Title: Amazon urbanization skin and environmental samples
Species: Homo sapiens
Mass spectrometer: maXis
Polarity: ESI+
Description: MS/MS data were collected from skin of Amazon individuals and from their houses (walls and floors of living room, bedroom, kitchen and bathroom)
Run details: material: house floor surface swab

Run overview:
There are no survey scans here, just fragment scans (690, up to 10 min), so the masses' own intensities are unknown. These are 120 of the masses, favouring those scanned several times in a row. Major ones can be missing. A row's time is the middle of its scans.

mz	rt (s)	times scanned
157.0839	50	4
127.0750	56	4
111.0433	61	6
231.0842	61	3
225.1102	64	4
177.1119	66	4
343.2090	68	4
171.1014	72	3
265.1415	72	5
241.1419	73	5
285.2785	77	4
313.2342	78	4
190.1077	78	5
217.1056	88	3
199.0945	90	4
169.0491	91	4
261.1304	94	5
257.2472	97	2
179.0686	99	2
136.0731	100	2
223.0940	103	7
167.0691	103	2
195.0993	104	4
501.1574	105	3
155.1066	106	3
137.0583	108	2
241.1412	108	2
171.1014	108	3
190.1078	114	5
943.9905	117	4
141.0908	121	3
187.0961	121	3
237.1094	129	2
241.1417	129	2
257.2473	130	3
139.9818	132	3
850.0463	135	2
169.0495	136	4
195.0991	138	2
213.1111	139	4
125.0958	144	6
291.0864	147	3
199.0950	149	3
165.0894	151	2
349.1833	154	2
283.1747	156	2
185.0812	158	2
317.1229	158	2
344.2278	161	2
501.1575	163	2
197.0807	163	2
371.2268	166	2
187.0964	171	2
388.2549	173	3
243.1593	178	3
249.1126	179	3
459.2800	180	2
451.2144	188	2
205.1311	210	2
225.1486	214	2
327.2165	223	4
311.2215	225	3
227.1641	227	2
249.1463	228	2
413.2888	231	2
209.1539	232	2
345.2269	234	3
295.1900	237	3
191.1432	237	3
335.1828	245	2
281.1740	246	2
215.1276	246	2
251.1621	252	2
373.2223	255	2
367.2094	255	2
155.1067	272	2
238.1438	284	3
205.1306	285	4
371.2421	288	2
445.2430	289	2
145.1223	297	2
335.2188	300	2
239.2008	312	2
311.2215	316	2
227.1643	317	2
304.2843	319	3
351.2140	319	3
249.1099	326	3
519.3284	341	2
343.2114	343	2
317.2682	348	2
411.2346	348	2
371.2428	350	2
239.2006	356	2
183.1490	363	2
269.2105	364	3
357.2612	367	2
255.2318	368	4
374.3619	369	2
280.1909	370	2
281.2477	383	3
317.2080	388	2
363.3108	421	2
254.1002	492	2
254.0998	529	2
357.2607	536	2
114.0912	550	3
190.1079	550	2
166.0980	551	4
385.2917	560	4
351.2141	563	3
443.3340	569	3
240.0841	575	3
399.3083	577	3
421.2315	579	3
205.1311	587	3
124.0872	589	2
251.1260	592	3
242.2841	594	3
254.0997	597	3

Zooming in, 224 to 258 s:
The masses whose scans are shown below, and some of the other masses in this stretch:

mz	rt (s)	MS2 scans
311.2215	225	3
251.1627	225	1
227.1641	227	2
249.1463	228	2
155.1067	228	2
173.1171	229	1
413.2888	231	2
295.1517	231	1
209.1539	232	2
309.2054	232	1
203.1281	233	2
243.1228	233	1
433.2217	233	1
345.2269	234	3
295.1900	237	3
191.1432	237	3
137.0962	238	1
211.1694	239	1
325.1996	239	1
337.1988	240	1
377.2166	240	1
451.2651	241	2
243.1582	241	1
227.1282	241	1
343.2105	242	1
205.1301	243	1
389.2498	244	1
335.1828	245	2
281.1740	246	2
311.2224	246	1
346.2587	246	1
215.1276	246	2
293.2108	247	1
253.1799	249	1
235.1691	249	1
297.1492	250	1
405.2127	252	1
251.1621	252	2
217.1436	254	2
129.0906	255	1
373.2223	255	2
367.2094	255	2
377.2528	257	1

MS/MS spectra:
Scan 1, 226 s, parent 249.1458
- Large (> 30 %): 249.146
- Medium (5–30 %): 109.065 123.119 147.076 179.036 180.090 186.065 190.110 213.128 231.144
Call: Composition C13H22NaO3+; not identified further. This ion alone may not settle the call.

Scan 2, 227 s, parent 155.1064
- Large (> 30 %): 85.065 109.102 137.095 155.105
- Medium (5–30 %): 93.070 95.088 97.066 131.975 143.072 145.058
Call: Mass differences fit H2O to 137.095. Fragments with one fitting formula: 93.070 C7H9+.

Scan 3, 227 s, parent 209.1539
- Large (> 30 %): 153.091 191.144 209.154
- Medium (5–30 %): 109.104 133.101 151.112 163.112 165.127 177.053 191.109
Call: Composition C13H21O2+; not identified further. Estimated probability 0.99.
Fragment ions:
- 209.154 precursor
- 191.144 C13H19O+ (loss of H2O)
- 165.127 C11H17O+ (loss of C2H4O)
- 163.112 C11H15O+ (loss of C2H6O)
- 153.091 C9H13O2+ (loss of C4H8)
- 151.112 C10H15O+ (loss of C3H6O)
- 133.101 C10H13+ (loss of C3H8O2)

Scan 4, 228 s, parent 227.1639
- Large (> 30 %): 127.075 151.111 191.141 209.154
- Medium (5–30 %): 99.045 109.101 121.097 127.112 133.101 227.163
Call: Composition C13H23O3+; not identified further. Estimated probability 0.99.
Fragment ions:
- 227.163 precursor
- 209.154 C13H21O2+ (loss of H2O)
- 151.111 C10H15O+ (loss of C3H8O2)
- 133.101 C10H13+
- 127.112 C8H15O+
- 127.075 C7H11O2+
- 109.101 C8H13+
- 99.045 C5H7O2+

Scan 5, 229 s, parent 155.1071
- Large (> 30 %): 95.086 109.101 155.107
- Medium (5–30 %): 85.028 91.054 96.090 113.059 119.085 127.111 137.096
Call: Composition C9H15O2+; not identified further. Estimated probability 1.00.
Fragment ions:
- 155.107 precursor
- 137.096 C9H13O+ (loss of H2O)
- 127.111 C8H15O+ (loss of CO)
- 119.085 C9H11+ (loss of 2 H2O)
- 113.059 C6H9O2+ (loss of C3H6)
- 109.101 C8H13+ (loss of CH2O2)
- 95.086 C7H11+ (loss of C2H4O2)
- 91.054 C7H7+
- 85.028 C4H5O2+ (loss of C5H10)

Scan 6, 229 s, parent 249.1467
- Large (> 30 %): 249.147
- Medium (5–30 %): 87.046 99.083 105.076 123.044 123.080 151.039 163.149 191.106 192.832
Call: Composition C13H22NaO3+; not identified further. This ion alone may not settle the call.

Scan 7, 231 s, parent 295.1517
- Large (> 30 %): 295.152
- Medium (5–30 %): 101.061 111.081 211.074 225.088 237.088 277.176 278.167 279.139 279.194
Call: Tentative composition C14H24NaO5+. This ion alone may not settle the call.

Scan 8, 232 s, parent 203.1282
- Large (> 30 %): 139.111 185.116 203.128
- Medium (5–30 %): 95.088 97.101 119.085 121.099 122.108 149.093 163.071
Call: Composition C10H19O4+; not identified further.

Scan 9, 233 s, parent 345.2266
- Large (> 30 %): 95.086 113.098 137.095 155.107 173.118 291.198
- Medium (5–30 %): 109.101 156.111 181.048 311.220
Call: Composition C18H33O6+; not identified further. This scan alone may not settle the call. Estimated probability 0.97.
Fragment ions:
- 291.198 C18H27O3+ (loss of 3 H2O)
- 181.048 C9H9O4+
- 173.118 C9H17O3+
- 155.107 C9H15O2+
- 137.095 C9H13O+
- 109.101 C8H13+
- 95.086 C7H11+

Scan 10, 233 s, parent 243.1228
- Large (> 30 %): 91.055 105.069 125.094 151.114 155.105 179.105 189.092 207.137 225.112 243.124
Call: Composition C12H19O5+; not identified further.

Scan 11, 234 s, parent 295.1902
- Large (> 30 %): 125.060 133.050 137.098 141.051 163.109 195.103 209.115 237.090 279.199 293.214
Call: Tentative composition C17H27O4+. Much of the strong signal is not assigned to this ion.

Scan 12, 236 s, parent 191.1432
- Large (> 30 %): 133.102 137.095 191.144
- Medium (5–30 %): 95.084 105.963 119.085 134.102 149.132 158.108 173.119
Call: Composition C13H19O+; not identified further. Much of the strong signal is not assigned to this ion.

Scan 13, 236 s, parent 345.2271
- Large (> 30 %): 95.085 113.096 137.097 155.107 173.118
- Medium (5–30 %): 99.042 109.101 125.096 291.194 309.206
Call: Tentative composition C18H33O6+. Estimated probability 0.80.
Fragment ions:
- 309.206 C18H29O4+ (loss of 2 H2O)
- 291.194 C18H27O3+ (loss of 3 H2O)
- 173.118 C9H17O3+
- 155.107 C9H15O2+
- 137.097 C9H13O+
- 125.096 C8H13O+
- 113.096 C7H13O+
- 109.101 C8H13+
- 95.085 C7H11+

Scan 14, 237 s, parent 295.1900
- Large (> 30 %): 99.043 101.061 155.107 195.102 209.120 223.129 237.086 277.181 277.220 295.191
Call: Composition C17H27O4+; not identified further. Much of the strong signal is not assigned to this ion.

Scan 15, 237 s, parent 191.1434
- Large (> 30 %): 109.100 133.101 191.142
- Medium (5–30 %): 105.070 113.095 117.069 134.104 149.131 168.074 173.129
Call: Composition C13H19O+; not identified further.

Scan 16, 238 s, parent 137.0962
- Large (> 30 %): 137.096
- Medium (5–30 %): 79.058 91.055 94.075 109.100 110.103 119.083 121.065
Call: C9H13O+; most likely C9H12O as [M+H]+. No structure assigned. Estimated probability 0.82.
Fragment ions:
- 137.096 precursor
- 121.065 C8H9O+ (loss of CH4)
- 109.100 C8H13+ (loss of CO)
- 91.055 C7H7+ (loss of C2H6O)
Chance of each structure for C9H12O [M+H]+:
- 2,6,6-Trimethylcyclohexa-2,4-dienone, CC1=CC=CC(C)(C)C1=O 11%
- 5-methyloct-4-en-6-yn-2-one, CC#CC(C)=CCC(C)=O 7%
- 2,3,5-trimethyl-4-methylidenecyclopent-2-en-1-one, C=C1C(C)=C(C)C(=O)C1C 4%
- something else 78%

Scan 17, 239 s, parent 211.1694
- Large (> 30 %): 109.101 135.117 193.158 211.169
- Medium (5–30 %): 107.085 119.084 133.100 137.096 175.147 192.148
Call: Composition C13H23O2+; not identified further. Estimated probability 1.00.
Fragment ions:
- 211.169 precursor
- 193.158 C13H21O+ (loss of H2O)
- 175.147 C13H19+ (loss of 2 H2O)
- 137.096 C9H13O+ (loss of C4H10O)
- 135.117 C10H15+ (loss of C3H8O2)
- 133.100 C10H13+
- 109.101 C8H13+
- 107.085 C8H11+

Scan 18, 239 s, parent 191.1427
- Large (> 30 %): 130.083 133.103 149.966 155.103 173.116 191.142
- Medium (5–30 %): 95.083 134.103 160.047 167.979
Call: Tentative composition C13H19O+. Much of the strong signal is not assigned to this ion.

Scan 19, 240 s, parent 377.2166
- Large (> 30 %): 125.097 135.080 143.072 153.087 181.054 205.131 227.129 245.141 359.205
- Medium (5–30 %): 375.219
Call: Mass differences fit H2O to 359.205. Fragments with one fitting formula: 125.097 C8H13O+.

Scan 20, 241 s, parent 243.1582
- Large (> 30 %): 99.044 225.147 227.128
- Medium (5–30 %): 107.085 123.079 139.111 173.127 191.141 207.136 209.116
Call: Tentative composition C13H23O4+.

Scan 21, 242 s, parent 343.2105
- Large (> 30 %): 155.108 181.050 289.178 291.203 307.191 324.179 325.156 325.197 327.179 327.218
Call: Tentative composition C18H31O6+. This scan alone may not settle the call.

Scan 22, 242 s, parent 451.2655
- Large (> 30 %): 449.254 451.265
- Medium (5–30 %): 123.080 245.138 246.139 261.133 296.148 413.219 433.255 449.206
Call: Mass differences fit H2O to 433.255.

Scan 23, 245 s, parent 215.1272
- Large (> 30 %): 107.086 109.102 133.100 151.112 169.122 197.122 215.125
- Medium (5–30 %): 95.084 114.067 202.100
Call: Mass differences fit CH2O2 to 169.122, CH2O2 + H2O to 151.112. Tentative formulas, best first: C11H19O4+ 0.77. If right, neutral C11H18O4, [M+H]+. If C11H19O4+: assigned product ions: 169.122 C10H17O2+, 151.112 C10H15O+, 133.100 C10H13+, 109.102 C8H13+, 107.086 C8H11+.

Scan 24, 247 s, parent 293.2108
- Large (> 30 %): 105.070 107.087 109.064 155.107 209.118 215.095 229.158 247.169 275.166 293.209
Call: C18H29O3+; most likely C18H28O3 as [M+H]+. No structure assigned.

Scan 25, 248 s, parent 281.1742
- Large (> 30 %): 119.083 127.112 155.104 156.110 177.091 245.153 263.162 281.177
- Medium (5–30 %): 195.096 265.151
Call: Composition C16H25O4+; not identified further. Much of the strong signal is not assigned to this ion.

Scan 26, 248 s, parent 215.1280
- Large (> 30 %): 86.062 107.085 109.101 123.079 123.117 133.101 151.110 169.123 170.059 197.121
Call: Tentative composition C11H19O4+. This scan alone may not settle the call. Much of the strong signal is not assigned to this ion.

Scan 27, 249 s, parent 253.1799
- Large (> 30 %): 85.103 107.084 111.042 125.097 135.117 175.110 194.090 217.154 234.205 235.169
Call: Composition C15H25O3+; not identified further. Much of the strong signal is not assigned to this ion.

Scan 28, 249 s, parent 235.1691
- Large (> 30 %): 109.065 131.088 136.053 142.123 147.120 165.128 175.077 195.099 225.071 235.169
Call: Tentative composition C15H23O2+. Much of the strong signal is not assigned to this ion.

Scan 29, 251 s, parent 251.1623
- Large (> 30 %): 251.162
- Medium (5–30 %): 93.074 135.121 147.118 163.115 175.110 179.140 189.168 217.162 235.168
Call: Tentative composition C15H23O3+. The call may need more than this one scan.

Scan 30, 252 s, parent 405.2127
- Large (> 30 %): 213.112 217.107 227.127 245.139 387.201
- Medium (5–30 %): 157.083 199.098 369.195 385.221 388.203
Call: Tentative composition C19H33O9+.
Fragment ions:
- 387.201 C19H31O8+ (loss of H2O)
- 245.139 C12H21O5+
- 227.127 C12H19O4+
- 217.107 C10H17O5+
- 213.112 C11H17O4+
- 199.098 C10H15O4+

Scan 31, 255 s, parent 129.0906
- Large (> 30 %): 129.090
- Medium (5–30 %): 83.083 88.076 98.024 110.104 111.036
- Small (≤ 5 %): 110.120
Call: C7H13O2+; most likely C7H12O2 as [M+H]+. No structure assigned.

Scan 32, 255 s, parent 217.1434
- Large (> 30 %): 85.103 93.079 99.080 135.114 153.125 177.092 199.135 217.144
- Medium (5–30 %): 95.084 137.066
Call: Tentative composition C11H21O4+. Much of the strong signal is not assigned to this ion.

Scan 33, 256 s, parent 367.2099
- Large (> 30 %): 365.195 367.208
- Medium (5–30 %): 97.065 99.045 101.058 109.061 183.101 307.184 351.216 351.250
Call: Fragments with one fitting formula: 99.045 C5H7O2+, 97.065 C6H9O+.

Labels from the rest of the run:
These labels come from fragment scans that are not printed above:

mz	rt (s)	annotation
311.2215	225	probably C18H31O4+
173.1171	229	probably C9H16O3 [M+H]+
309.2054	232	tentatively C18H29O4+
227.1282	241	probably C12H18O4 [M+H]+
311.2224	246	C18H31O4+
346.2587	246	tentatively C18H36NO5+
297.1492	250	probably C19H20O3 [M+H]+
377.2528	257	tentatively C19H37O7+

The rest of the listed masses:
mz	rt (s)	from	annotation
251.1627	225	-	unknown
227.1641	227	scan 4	C13H23O3+
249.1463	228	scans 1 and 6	probably C13H22NaO3+
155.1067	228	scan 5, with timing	probably [M+H-H2O]+ of the molecule that gives 173.1171 (C9H16O3)
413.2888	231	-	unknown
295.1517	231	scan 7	tentatively C14H24NaO5+
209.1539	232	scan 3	C13H21O2+
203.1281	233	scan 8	probably C10H19O4+
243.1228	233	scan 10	probably C12H19O5+
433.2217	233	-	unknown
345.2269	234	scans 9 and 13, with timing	probably [2M+H]+ of the molecule that gives 173.1171 (C9H16O3)
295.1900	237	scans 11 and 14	tentatively C17H27O4+ (the spectrum may be mixed)
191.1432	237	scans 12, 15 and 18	probably C13H19O+ (the spectrum may be mixed)
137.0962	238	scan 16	probably C9H12O [M+H]+
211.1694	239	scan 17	C13H23O2+
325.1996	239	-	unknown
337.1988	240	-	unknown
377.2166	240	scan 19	unknown
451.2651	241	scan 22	unknown
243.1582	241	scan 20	tentatively C13H23O4+
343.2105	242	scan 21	tentatively C18H31O6+
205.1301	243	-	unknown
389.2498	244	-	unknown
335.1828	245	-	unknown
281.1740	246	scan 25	probably C16H25O4+ (the spectrum may be mixed)
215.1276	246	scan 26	tentatively C11H19O4+ (the spectrum may be mixed)
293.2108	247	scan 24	probably C18H28O3 [M+H]+
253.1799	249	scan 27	probably C15H25O3+ (the spectrum may be mixed)
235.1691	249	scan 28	tentatively C15H23O2+ (the spectrum may be mixed)
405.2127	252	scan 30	tentatively C19H33O9+
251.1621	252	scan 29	tentatively C15H23O3+
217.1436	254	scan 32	tentatively C11H21O4+ (the spectrum may be mixed)
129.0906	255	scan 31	probably C7H12O2 [M+H]+
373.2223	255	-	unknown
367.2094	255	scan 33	unknown

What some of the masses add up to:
- At 229 s, 3 masses probably come from one molecule, C9H16O3: 173.1171 [M+H]+, 155.1067 [M+H-H2O]+ and 345.2269 [2M+H]+.